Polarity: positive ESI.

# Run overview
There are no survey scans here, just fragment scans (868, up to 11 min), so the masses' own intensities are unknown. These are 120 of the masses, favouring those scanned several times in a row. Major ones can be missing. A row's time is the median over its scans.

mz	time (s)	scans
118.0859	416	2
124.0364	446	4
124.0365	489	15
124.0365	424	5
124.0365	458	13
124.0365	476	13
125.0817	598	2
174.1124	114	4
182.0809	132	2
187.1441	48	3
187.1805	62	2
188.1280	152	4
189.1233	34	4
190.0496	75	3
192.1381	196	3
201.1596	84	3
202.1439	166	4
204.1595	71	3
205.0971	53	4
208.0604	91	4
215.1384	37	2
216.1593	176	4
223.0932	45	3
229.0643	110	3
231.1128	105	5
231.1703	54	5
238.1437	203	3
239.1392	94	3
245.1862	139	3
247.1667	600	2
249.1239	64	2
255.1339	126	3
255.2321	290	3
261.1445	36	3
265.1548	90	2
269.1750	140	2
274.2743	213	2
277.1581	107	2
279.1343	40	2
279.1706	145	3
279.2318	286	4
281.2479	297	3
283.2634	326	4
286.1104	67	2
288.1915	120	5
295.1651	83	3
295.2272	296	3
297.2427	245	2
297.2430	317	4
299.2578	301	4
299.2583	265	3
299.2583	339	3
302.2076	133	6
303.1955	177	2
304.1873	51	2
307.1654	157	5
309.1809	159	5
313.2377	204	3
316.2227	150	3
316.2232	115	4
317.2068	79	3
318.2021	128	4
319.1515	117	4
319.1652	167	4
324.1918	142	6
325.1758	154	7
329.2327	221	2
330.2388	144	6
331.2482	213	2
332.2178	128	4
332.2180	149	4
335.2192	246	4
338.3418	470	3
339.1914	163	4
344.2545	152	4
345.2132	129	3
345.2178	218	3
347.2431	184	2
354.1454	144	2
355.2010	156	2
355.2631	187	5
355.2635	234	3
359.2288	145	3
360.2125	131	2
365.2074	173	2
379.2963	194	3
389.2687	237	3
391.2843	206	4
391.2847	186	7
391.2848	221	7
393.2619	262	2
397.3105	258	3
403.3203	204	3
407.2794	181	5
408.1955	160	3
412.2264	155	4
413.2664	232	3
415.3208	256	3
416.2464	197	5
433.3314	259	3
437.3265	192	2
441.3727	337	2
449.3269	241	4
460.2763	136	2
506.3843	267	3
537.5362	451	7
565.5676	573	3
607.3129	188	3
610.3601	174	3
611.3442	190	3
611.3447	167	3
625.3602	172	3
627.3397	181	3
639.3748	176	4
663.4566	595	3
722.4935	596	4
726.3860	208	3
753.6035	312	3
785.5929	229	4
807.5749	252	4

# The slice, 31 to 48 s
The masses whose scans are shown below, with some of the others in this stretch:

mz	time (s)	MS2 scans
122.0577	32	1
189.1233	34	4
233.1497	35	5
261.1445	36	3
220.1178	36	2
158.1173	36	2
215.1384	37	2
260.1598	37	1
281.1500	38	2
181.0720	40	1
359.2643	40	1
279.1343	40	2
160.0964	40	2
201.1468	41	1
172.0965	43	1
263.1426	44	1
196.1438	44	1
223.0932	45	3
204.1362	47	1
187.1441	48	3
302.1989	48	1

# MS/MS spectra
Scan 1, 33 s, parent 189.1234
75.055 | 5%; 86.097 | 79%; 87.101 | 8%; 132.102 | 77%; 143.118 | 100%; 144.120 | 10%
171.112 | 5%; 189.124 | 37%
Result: Likely formula C8H16N2O3 ([M+H]+, ion C8H17N2O3+). Estimated probability 0.99.
Possible structures for C8H16N2O3 [M+H]+ (probability):
Gly-Ile, CCC(C)C(NC(=O)CN)C(=O)O: 0.17
other: 0.83

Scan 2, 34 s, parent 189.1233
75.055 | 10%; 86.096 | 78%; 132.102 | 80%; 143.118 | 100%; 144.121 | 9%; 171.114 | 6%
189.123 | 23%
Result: Likely formula C8H16N2O3 ([M+H]+, ion C8H17N2O3+). Estimated probability 0.99. Class: Carboxylic acids and derivatives.
Possible structures for C8H16N2O3 [M+H]+ (probability):
Gly-Ile, CCC(C)C(NC(=O)CN)C(=O)O: 0.17
other: 0.83

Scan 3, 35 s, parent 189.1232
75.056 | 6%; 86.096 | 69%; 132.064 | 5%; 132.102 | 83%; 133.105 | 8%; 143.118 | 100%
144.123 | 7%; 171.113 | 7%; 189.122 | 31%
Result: Likely formula C8H16N2O3 ([M+H]+, ion C8H17N2O3+). Estimated probability 0.98.
Possible structures for C8H16N2O3 [M+H]+ (probability):
Gly-Ile, CCC(C)C(NC(=O)CN)C(=O)O: 0.17
other: 0.83

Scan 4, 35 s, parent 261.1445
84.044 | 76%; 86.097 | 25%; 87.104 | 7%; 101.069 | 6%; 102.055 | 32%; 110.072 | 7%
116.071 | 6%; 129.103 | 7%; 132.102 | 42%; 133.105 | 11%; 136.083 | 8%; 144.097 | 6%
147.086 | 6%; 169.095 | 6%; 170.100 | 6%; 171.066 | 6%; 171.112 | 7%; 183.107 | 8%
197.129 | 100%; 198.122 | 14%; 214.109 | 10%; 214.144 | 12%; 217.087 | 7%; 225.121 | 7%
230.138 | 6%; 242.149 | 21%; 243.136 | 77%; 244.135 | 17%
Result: Likely formula C11H20N2O5 ([M+H]+, ion C11H21N2O5+). Estimated probability 0.93.
Possible structures for C11H20N2O5 [M+H]+ (probability):
Glu-Leu, CC(C)CC(NC(=O)C(N)CCC(=O)O)C(=O)O: 0.17
glutamylisoleucine, CCC(C)C(NC(=O)C(N)CCC(=O)O)C(=O)O: 0.14
gamma-Glutamylleucine, CC(C)CC(NC(=O)CCC(N)C(=O)O)C(=O)O: 0.05
other: 0.64

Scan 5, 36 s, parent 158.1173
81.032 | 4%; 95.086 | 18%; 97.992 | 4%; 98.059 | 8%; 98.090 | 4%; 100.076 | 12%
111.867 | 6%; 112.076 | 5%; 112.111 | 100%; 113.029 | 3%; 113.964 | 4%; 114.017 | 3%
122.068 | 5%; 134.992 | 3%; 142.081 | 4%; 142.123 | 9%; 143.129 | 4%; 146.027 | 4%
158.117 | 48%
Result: Ion formula C8H16NO2+; adduct and structure open. Estimated probability 0.99. Class: Carboxylic acids and derivatives.

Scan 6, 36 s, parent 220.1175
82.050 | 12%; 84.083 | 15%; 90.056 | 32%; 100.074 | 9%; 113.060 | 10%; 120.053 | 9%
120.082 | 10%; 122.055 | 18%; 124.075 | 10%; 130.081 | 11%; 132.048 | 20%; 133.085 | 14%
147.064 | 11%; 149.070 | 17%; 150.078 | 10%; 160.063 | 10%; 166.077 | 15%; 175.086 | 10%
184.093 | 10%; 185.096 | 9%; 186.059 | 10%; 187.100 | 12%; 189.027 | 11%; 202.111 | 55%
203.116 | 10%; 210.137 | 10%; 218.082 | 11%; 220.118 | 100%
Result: Ion formula C9H18NO5+; adduct and structure open. This scan alone may not settle the call.

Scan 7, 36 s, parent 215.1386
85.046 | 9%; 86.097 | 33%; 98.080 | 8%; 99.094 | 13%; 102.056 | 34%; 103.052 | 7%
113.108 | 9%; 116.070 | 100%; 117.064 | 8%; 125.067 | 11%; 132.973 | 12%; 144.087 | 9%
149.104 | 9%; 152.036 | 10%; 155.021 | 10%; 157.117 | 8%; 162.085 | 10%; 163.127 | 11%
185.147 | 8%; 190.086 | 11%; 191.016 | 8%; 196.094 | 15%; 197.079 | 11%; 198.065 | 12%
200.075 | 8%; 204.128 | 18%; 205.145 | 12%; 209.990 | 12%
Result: Best ion formula, uncertain: C10H19N2O3+.

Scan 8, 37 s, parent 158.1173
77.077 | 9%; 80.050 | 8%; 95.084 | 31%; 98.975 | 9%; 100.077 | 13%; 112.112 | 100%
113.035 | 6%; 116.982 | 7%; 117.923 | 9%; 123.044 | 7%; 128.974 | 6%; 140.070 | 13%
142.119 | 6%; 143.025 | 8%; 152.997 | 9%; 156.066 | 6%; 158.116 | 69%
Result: Ion formula C8H16NO2+; adduct and structure open. Estimated probability 0.97.

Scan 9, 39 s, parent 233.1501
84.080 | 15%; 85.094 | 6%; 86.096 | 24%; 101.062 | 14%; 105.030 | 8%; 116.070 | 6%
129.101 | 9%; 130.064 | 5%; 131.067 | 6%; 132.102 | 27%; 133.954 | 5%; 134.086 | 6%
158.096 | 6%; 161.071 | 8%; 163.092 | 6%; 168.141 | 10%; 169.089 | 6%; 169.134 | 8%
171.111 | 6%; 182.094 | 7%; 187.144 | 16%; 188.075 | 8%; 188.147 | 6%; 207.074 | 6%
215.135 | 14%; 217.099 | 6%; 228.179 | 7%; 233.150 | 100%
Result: Best ion formula, uncertain: C10H21N2O4+.

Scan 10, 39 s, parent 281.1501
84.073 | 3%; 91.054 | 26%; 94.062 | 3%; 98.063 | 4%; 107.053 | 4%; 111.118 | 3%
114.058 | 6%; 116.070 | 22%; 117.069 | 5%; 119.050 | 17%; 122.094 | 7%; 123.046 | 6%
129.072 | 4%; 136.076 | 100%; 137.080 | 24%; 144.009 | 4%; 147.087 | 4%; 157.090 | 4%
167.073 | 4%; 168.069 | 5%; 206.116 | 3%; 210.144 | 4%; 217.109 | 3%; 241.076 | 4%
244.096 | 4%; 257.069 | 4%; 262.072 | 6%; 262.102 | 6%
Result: Likely formula C14H20N2O4 ([M+H]+, ion C14H21N2O4+). Estimated probability 0.91.

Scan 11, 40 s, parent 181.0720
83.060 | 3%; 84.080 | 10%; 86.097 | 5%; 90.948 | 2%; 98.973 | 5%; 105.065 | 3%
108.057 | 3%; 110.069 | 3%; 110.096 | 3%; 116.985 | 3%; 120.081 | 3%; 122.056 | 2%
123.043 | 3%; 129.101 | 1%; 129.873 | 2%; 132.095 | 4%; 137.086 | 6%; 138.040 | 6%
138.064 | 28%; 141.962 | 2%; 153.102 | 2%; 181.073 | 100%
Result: Ion formula C7H9N4O2+; adduct and structure open.

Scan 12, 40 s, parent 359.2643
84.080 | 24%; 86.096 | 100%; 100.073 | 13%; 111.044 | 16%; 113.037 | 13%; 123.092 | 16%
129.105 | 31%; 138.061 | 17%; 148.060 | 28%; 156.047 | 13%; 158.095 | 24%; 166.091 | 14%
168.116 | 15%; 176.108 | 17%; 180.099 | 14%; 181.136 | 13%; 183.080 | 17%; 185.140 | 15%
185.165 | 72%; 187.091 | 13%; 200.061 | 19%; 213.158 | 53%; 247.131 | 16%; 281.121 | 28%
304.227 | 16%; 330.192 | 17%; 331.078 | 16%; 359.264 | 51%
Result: By mass alone: 111.044 C6H7O2+, 84.080 C5H10N+. Commonly read as 84.080 (lysine or pipecolate immonium), though other structures fit.

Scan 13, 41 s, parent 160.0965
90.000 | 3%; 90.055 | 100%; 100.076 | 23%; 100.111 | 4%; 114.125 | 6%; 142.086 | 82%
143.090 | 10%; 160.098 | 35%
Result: Likely formula C7H13NO3 ([M+H]+, ion C7H14NO3+). Estimated probability 0.89.
Possible structures for C7H13NO3 [M+H]+ (probability):
2-(2-methylpropanoylamino)propanoic acid, CC(C)C(=O)NC(C)C(=O)O: 0.10
CC(C)C(=O)NCCC(=O)O: 0.04
other: 0.86

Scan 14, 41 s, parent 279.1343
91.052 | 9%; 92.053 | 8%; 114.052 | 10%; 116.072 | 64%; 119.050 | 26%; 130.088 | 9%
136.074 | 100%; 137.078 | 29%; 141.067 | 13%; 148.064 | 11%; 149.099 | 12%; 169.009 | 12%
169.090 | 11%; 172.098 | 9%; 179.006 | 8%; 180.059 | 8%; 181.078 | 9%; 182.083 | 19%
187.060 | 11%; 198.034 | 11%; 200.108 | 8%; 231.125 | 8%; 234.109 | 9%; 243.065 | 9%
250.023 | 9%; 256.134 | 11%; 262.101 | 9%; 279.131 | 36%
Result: Best ion formula, uncertain: C14H19N2O4+.

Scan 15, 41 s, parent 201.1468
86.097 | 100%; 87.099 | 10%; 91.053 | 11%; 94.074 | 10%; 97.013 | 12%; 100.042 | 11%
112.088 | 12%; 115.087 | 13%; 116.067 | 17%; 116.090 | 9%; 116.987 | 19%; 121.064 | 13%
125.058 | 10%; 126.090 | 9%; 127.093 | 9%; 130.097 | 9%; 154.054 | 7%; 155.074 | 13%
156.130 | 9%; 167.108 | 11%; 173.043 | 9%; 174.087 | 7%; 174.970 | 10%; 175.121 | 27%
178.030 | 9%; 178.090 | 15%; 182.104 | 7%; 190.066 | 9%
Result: Unknown.

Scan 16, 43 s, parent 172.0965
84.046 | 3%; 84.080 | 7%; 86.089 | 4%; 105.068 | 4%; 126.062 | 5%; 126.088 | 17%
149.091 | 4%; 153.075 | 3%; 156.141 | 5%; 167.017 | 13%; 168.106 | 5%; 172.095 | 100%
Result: Likely formula C8H13NO3 ([M+H]+, ion C8H14NO3+).

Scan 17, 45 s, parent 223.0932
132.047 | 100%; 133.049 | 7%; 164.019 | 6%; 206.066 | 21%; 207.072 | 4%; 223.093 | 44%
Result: Tentative formulas, best first: C8H19N2OS2+, score 0.85. Top candidate: [M+H]+ of C8H18N2OS2. Neutral losses: NH3 to 206.066.

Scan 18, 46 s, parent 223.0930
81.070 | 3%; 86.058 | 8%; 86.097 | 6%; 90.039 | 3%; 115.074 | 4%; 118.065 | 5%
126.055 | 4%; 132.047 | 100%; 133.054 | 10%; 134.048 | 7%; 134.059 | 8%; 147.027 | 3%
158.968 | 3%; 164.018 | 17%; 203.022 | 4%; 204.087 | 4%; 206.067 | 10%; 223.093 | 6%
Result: Tentative formulas, best first: C8H19N2OS2+, score 0.09. Neutral losses: NH3 to 206.067.

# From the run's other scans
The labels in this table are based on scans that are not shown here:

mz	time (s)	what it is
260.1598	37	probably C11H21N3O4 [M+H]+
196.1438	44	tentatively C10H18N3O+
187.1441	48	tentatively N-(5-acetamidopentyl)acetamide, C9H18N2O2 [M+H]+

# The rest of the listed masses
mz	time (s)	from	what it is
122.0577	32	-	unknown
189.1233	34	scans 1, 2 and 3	probably C8H16N2O3 [M+H]+
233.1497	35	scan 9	tentatively C10H21N2O4+
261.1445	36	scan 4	probably C11H20N2O5 [M+H]+
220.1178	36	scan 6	probably C9H18NO5+
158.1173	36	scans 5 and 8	C8H16NO2+
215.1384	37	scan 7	tentatively C10H19N2O3+
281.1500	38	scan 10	probably C14H20N2O4 [M+H]+
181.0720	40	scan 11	probably C7H9N4O2+
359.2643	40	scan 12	unknown
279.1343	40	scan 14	tentatively C14H19N2O4+
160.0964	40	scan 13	probably C7H13NO3 [M+H]+
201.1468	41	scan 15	unknown
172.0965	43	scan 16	probably C8H13NO3 [M+H]+
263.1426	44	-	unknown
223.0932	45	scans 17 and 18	unknown
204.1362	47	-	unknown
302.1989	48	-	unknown